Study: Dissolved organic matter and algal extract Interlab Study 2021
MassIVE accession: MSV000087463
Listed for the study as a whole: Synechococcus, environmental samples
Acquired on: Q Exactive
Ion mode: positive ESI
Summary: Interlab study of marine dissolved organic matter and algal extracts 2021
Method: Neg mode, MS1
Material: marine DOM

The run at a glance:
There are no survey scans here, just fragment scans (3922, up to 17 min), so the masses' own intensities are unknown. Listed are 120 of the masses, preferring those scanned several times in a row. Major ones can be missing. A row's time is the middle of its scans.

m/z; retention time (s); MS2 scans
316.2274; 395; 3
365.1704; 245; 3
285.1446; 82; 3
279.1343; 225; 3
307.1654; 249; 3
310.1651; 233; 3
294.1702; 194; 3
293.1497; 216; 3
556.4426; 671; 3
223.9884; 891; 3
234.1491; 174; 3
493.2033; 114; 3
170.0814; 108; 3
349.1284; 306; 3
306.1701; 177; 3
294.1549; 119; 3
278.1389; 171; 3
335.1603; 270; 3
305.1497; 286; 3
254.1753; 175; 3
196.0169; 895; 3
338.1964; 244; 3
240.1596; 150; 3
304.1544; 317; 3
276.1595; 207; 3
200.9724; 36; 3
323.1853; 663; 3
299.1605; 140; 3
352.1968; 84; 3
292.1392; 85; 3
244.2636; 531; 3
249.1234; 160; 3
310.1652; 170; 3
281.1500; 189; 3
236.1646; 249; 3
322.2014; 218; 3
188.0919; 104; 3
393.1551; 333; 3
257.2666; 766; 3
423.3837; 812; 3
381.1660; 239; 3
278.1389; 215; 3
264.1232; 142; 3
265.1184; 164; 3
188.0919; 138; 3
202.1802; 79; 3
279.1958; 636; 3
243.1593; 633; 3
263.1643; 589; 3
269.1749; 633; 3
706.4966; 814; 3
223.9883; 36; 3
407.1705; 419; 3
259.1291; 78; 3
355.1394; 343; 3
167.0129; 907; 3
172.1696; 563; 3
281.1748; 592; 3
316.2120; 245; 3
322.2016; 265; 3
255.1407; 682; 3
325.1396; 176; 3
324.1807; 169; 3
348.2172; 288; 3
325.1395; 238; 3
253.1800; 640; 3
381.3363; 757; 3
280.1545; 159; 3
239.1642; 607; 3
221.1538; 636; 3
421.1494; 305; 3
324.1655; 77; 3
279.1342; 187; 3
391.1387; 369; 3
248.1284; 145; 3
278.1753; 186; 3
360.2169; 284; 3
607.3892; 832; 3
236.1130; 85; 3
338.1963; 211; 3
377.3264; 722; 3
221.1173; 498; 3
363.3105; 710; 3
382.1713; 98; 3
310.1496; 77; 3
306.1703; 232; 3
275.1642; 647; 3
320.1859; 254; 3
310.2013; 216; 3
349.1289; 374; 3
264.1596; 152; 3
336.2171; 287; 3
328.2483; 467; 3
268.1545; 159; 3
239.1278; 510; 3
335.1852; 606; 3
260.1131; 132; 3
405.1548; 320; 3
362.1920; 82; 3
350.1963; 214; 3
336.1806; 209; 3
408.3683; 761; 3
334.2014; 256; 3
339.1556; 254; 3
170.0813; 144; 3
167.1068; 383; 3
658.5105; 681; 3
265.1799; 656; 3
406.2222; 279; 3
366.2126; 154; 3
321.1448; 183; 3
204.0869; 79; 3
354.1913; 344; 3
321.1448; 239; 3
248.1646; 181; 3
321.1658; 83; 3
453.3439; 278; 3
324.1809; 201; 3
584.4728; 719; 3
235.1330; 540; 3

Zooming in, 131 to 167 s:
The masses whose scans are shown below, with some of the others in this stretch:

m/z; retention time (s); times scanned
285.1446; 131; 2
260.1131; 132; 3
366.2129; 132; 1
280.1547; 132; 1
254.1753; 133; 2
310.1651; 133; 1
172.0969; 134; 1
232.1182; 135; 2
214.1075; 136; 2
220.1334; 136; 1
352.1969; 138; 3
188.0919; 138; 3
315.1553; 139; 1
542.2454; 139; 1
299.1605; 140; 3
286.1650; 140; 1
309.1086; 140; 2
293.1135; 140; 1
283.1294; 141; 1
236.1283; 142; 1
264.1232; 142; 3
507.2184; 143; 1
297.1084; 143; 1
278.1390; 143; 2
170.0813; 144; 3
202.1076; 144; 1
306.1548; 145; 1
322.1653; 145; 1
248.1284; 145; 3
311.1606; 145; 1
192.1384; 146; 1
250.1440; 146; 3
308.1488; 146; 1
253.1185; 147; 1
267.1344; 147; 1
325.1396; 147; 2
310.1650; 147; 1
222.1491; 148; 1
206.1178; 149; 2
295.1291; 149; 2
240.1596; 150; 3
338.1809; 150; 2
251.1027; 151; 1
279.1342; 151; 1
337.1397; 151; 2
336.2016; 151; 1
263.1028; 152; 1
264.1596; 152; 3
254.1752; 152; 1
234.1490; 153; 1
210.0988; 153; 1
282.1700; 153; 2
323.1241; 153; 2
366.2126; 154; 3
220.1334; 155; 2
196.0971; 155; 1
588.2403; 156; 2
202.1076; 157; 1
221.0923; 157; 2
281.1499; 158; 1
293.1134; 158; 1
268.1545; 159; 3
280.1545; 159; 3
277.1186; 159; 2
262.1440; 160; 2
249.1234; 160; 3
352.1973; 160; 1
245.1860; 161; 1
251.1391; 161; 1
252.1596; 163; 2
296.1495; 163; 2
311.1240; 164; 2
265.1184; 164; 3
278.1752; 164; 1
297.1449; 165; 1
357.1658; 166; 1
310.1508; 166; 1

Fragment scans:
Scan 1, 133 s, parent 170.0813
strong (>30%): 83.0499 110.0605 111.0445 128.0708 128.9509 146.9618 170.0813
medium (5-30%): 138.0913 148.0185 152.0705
Composition C8H12NO3+; not identified further.
Peak formulas, by exact mass: 170.0813: precursor; 152.0705: C8H10NO2+ (H2O lost); 128.0708: C6H10NO2+ (C2H2O lost); 111.0445: C6H7O2+ (C2H5NO lost); 110.0605: C6H8NO+ (C2H4O2 lost); 83.0499: C5H7O+ (C3H5NO2 lost)

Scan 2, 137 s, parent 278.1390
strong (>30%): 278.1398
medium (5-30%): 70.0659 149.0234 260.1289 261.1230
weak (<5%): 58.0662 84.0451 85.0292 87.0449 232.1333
Composition C15H20NO4+; not identified further.
Peak formulas, by exact mass: 278.1398: precursor; 260.1289: C15H18NO3+ (H2O lost); 232.1333: C14H18NO2+ (CH2O2 lost); 149.0234: C8H5O3+; 87.0449: C4H7O2+; 85.0292: C4H5O2+; 84.0451: C4H6NO+; 70.0659: C4H8N+; 58.0662: C3H8N+

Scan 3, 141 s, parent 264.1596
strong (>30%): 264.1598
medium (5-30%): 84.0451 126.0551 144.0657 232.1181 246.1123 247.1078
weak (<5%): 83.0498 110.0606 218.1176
Composition C15H22NO3+; not identified further.
Peak formulas, by exact mass: 264.1598: precursor; 218.1176: C13H16NO2+ (C2H6O lost); 144.0657: C6H10NO3+; 126.0551: C6H8NO2+; 110.0606: C6H8NO+; 84.0451: C4H6NO+; 83.0498: C5H7O+

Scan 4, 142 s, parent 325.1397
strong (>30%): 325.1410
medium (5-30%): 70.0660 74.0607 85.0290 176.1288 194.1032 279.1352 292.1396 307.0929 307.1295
Ion formula probably C15H21N2O6+.
Peak formulas, by exact mass: 325.1410: precursor; 307.1295: C15H19N2O5+ (H2O lost); 279.1352: C14H19N2O4+ (CH2O2 lost); 194.1032: C7H16NO5+; 85.0290: C4H5O2+; 74.0607: C3H8NO+; 70.0660: C4H8N+

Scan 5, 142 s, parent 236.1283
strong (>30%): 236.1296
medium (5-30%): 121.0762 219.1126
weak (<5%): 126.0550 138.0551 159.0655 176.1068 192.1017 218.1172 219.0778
Composition C13H18NO3+; not identified further.

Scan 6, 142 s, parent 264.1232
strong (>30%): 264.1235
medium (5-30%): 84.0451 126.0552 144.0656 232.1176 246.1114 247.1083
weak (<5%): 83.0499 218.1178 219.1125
Composition C14H18NO4+; not identified further.
Peak formulas, by exact mass: 264.1235: precursor; 218.1178: C13H16NO2+ (CH2O2 lost); 144.0656: C6H10NO3+; 126.0552: C6H8NO2+; 84.0451: C4H6NO+; 83.0499: C5H7O+

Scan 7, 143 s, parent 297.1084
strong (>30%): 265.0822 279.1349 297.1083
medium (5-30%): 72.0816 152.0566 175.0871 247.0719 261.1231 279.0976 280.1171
C13H17N2O6+; most likely C13H16N2O6 as [M+H]+. No structure assigned.
Peak formulas, by exact mass: 297.1083: precursor; 279.0976: C13H15N2O5+ (H2O lost); 265.0822: C12H13N2O5+ (CH4O lost); 247.0719: C12H11N2O4+; 175.0871: C10H11N2O+; 152.0566: C4H10NO5+; 72.0816: C4H10N+

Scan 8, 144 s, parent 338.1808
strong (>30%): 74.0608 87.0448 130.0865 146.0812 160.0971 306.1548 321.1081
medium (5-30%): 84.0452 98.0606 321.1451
C14H28NO8+; most likely C14H27NO8 as [M+H]+. No structure assigned.
Peak formulas, by exact mass: 306.1548: C13H24NO7+ (CH4O lost); 160.0971: C7H14NO3+; 146.0812: C6H12NO3+; 130.0865: C6H12NO2+; 98.0606: C5H8NO+; 87.0448: C4H7O2+; 84.0452: C4H6NO+; 74.0608: C3H8NO+

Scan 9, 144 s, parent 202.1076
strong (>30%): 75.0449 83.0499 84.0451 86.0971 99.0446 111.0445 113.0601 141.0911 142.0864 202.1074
Composition C9H16NO4+; not identified further.
Peak formulas, by exact mass: 202.1074: precursor; 142.0864: C7H12NO2+ (C2H4O2 lost); 141.0911: C8H13O2+ (CH3NO2 lost); 113.0601: C6H9O2+ (C3H7NO2 lost); 111.0445: C6H7O2+ (C3H9NO2 lost); 99.0446: C5H7O2+; 86.0971: C5H12N+; 84.0451: C4H6NO+; 83.0499: C5H7O+; 75.0449: C3H7O2+

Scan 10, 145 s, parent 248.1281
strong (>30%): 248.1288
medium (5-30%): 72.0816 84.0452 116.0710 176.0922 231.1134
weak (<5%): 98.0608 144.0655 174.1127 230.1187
Composition C14H18NO3+; not identified further.
Peak formulas, by exact mass: 248.1288: precursor; 230.1187: C14H16NO2+ (H2O lost); 144.0655: C6H10NO3+; 116.0710: C5H10NO2+; 98.0608: C5H8NO+; 84.0452: C4H6NO+; 72.0816: C4H10N+

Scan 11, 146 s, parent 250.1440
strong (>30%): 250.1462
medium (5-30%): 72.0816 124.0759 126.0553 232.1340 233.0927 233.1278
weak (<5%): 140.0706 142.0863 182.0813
Neutral losses: H2O to 232.1340, C5H8 to 182.0813. Low-mass fragments fit 142.0863 C7H12NO2+, 140.0706 C7H10NO2+, 126.0553 C6H8NO2+, 124.0759 C7H10NO+, 72.0816 C4H10N+.

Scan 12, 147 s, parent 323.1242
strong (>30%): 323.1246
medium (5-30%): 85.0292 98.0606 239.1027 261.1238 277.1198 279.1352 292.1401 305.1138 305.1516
Composition C15H19N2O6+; not identified further.
Peak formulas, by exact mass: 323.1246: precursor; 305.1138: C15H17N2O5+ (H2O lost); 279.1352: C14H19N2O4+ (CO2 lost); 277.1198: C14H17N2O4+ (CH2O2 lost); 261.1238: C14H17N2O3+ (CH2O3 lost); 239.1027: C11H15N2O4+ (C4H4O2 lost); 98.0606: C5H8NO+; 85.0292: C4H5O2+

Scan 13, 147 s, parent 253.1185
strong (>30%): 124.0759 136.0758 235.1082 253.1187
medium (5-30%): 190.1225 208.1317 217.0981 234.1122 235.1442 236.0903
Composition C12H17N2O4+; not identified further.
Peak formulas, by exact mass: 253.1187: precursor; 235.1082: C12H15N2O3+ (H2O lost); 217.0981: C12H13N2O2+ (2 H2O lost); 136.0758: C8H10NO+; 124.0759: C7H10NO+

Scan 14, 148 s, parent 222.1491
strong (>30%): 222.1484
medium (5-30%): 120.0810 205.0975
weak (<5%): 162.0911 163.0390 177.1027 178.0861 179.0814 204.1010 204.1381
Composition C13H20NO2+; not identified further.

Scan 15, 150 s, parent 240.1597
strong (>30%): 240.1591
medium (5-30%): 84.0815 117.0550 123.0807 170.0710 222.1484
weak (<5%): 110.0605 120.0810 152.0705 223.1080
C13H22NO3+; most likely C13H21NO3 as [M+H]+. No structure assigned.
Peak formulas, by exact mass: 240.1591: precursor; 152.0705: C8H10NO2+ (C5H12O lost); 120.0810: C8H10N+; 117.0550: C5H9O3+; 110.0605: C6H8NO+; 84.0815: C5H10N+

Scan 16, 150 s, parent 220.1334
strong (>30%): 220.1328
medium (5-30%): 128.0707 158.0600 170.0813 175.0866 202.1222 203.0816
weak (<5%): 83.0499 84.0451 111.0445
C13H18NO2+; most likely C13H17NO2 as [M+H]+. No structure assigned.
Peak formulas, by exact mass: 220.1328: precursor; 158.0600: C10H8NO+; 128.0707: C6H10NO2+ (C7H8 lost); 111.0445: C6H7O2+; 84.0451: C4H6NO+; 83.0499: C5H7O+

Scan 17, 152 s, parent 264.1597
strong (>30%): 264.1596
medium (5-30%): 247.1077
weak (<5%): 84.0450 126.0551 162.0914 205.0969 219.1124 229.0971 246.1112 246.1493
Composition C15H22NO3+; not identified further. A better scan would help confirm this.

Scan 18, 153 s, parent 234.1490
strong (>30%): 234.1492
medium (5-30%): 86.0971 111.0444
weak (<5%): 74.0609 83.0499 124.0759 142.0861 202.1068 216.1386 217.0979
Composition C14H20NO2+; not identified further.
Peak formulas, by exact mass: 234.1492: precursor; 216.1386: C14H18NO+ (H2O lost); 142.0861: C7H12NO2+ (C7H8 lost); 124.0759: C7H10NO+; 111.0444: C6H7O2+; 86.0971: C5H12N+; 83.0499: C5H7O+; 74.0609: C3H8NO+

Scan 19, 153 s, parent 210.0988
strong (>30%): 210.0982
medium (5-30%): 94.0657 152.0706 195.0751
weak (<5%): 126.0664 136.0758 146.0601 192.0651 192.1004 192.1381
C8H12N5O2+; most likely C8H11N5O2 as [M+H]+. No structure assigned.
Peak formulas, by exact mass: 210.0982: precursor; 195.0751: C7H9N5O2+•; 192.0651: C8H8N4O2+•; 146.0601: C7H6N4+•; 126.0664: C5H8N3O+ (C3H4N2O lost); 94.0657: C6H8N+

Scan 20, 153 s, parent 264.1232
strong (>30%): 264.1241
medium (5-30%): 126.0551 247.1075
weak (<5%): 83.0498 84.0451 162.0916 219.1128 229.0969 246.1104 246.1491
C14H18NO4+; most likely C14H17NO4 as [M+H]+. No structure assigned.

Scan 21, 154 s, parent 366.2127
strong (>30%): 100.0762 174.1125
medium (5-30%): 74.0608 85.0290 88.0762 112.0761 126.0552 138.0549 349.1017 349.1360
Tentatively COC1C(C)OC(OC2C(C)OC(O)C(O)C2N(C)C)C(OC)C1O or a related isomer (C16H31NO8, [M+H]+).
Peak formulas, by exact mass: 174.1125: C8H16NO3+; 138.0549: C7H8NO2+; 126.0552: C6H8NO2+; 112.0761: C6H10NO+; 100.0762: C5H10NO+; 88.0762: C4H10NO+; 85.0290: C4H5O2+; 74.0608: C3H8NO+

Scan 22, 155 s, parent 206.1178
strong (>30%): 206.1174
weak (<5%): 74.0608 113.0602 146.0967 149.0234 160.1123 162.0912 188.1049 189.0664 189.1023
Composition C12H16NO2+; not identified further.
Peak formulas, by exact mass: 206.1174: precursor; 162.0912: C10H12NO+ (C2H4O lost); 160.1123: C11H14N+ (CH2O2 lost); 146.0967: C10H12N+ (C2H4O2 lost); 113.0602: C6H9O2+ (C6H7N lost); 74.0608: C3H8NO+

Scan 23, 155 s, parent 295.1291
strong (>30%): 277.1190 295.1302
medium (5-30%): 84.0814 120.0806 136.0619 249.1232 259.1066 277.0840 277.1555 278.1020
C14H19N2O5+; most likely C14H18N2O5 as [M+H]+. No structure assigned.
Structure candidates for C14H18N2O5 [M+H]+, most likely first: NC(=O)CCC(NC(Cc1ccccc1)C(=O)O)C(=O)O 0.32; Glutamylphenylalanine, NC(CCC(=O)NC(Cc1ccccc1)C(=O)O)C(=O)O 0.09; none of these 0.59
Peak formulas, by exact mass: 295.1302: precursor; 277.1190: C14H17N2O4+ (H2O lost); 249.1232: C13H17N2O3+ (CH2O2 lost); 120.0806: C8H10N+; 84.0814: C5H10N+

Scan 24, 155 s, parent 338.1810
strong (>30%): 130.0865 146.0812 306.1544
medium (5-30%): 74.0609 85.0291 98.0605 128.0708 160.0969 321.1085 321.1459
C14H28NO8+; most likely C14H27NO8 as [M+H]+. No structure assigned. Class: Organooxygen compounds.
Peak formulas, by exact mass: 160.0969: C7H14NO3+; 146.0812: C6H12NO3+; 130.0865: C6H12NO2+; 128.0708: C6H10NO2+; 98.0605: C5H8NO+; 85.0291: C4H5O2+; 74.0609: C3H8NO+

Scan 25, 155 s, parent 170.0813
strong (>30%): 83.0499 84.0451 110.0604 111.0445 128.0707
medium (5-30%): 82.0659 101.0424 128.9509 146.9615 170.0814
Composition C8H12NO3+; not identified further.
Peak formulas, by exact mass: 170.0814: precursor; 128.0707: C6H10NO2+ (C2H2O lost); 111.0445: C6H7O2+ (C2H5NO lost); 110.0604: C6H8NO+ (C2H4O2 lost); 84.0451: C4H6NO+ (C4H6O2 lost); 83.0499: C5H7O+ (C3H5NO2 lost); 82.0659: C5H8N+ (C3H4O3 lost)

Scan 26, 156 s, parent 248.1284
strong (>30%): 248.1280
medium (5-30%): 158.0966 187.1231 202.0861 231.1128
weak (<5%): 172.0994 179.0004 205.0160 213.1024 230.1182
Ion formula probably C14H18NO3+.

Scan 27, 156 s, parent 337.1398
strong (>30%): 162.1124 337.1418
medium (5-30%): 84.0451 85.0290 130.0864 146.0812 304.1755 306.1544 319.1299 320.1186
Composition C16H21N2O6+; not identified further.
Peak formulas, by exact mass: 337.1418: precursor; 319.1299: C16H19N2O5+ (H2O lost); 162.1124: C7H16NO3+; 146.0812: C6H12NO3+; 130.0864: C6H12NO2+; 85.0290: C4H5O2+; 84.0451: C4H6NO+

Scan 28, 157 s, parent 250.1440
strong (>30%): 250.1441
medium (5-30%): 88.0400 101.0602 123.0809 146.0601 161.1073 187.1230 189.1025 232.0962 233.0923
Composition C14H20NO3+; not identified further.

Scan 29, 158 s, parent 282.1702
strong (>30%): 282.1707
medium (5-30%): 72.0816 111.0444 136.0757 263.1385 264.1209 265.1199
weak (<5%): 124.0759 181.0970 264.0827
Composition C15H24NO4+; not identified further.
Peak formulas, by exact mass: 282.1707: precursor; 136.0757: C8H10NO+; 124.0759: C7H10NO+; 111.0444: C6H7O2+; 72.0816: C4H10N+

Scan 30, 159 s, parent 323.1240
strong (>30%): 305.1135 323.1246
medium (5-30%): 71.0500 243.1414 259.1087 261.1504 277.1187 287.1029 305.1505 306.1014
C15H19N2O6+; most likely C15H18N2O6 as [M+H]+. No structure assigned.
Structure candidates for C15H18N2O6 [M+H]+, most likely first: Dietziamide B, CC=C1NC(=O)C(C(C2=C(O)C(=CC)NC2=O)C(O)CO)=C1O 0.15; O=C(O)C1=NC(C(=O)O)CC(C=CN2CCCCC2C(=O)O)=C1 (in silico) 0.03; none of these 0.82
Peak formulas, by exact mass: 323.1246: precursor; 305.1135: C15H17N2O5+ (H2O lost); 287.1029: C15H15N2O4+ (2 H2O lost); 277.1187: C14H17N2O4+ (CH2O2 lost); 259.1087: C14H15N2O3+ (CH2O2 + H2O lost); 71.0500: C4H7O+

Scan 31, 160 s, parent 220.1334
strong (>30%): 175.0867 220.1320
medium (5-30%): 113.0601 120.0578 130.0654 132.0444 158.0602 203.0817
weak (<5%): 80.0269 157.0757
Low-mass fragments fit 130.0654 C9H8N+, 113.0601 C6H9O2+.

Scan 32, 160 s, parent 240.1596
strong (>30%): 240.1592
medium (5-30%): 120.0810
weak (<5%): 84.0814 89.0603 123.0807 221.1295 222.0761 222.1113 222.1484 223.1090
Composition C13H22NO3+; not identified further.
Peak formulas, by exact mass: 240.1592: precursor; 120.0810: C8H10N+; 84.0814: C5H10N+

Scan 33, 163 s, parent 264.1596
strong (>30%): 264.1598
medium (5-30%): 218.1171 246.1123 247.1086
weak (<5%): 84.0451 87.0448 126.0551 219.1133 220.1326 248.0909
Ion formula probably C15H22NO3+.

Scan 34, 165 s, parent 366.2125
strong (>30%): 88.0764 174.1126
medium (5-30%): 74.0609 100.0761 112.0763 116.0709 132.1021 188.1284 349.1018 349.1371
C16H32NO8+; most likely C16H31NO8 as [M+H]+. No structure assigned.
Peak formulas, by exact mass: 188.1284: C9H18NO3+; 174.1126: C8H16NO3+; 132.1021: C6H14NO2+; 116.0709: C5H10NO2+; 112.0763: C6H10NO+; 100.0761: C5H10NO+; 88.0764: C4H10NO+; 74.0609: C3H8NO+

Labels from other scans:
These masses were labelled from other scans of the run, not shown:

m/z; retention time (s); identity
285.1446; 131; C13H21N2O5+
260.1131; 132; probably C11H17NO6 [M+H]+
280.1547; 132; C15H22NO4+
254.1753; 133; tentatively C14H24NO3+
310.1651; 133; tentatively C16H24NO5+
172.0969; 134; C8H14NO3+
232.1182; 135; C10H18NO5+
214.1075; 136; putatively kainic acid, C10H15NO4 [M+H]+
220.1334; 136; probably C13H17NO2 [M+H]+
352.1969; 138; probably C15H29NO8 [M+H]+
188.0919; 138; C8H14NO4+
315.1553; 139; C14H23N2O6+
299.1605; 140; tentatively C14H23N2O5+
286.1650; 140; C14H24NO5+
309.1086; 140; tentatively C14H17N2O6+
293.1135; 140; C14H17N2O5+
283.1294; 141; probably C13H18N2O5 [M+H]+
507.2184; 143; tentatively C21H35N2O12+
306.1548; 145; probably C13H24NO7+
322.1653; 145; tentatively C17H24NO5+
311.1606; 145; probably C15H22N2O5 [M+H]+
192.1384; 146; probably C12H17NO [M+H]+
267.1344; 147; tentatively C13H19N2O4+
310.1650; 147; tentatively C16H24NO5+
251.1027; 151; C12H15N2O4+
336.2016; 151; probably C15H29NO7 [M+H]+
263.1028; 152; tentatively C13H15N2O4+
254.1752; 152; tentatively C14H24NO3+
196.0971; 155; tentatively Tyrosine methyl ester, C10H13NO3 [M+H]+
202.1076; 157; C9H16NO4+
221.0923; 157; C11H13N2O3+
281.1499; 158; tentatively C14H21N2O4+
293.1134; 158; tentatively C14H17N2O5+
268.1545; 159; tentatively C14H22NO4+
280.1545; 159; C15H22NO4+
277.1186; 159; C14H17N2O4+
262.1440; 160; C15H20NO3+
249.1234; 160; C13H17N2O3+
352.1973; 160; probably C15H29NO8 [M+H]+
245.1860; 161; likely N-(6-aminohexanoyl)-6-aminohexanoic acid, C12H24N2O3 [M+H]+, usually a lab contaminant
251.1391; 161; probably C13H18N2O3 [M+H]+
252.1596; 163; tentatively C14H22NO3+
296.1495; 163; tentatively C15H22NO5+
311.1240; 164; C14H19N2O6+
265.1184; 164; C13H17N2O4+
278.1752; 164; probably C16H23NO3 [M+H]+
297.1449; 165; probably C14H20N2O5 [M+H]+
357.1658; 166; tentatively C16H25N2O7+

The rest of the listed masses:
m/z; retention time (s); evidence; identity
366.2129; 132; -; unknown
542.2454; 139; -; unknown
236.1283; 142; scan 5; probably C13H18NO3+
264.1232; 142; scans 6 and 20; probably C14H17NO4 [M+H]+
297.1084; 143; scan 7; probably C13H16N2O6 [M+H]+
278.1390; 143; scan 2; C15H20NO4+
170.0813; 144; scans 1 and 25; C8H12NO3+
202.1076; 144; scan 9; C9H16NO4+
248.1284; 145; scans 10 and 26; C14H18NO3+
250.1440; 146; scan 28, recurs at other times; probably C14H20NO3+ (perhaps background, or a peak's tail)
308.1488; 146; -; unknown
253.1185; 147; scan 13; C12H17N2O4+
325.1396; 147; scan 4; tentatively C15H21N2O6+
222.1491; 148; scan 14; probably C13H20NO2+
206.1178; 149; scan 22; C12H16NO2+
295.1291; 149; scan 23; probably C14H18N2O5 [M+H]+
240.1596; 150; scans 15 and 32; probably C13H21NO3 [M+H]+
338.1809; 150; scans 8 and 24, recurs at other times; probably C14H27NO8 [M+H]+ (perhaps background, or a peak's tail)
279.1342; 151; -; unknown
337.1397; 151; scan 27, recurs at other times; C16H21N2O6+ (perhaps background, or a peak's tail)
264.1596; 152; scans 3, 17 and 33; C15H22NO3+
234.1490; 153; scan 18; C14H20NO2+
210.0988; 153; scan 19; probably C8H11N5O2 [M+H]+
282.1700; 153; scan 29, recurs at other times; C15H24NO4+ (perhaps background, or a peak's tail)
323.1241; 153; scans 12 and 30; probably C15H18N2O6 [M+H]+
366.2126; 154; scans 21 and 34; tentatively COC1C(C)OC(OC2C(C)OC(O)C(O)C2N(C)C)C(OC)C1O or an isomer, C16H31NO8 [M+H]+
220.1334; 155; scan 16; probably C13H17NO2 [M+H]+
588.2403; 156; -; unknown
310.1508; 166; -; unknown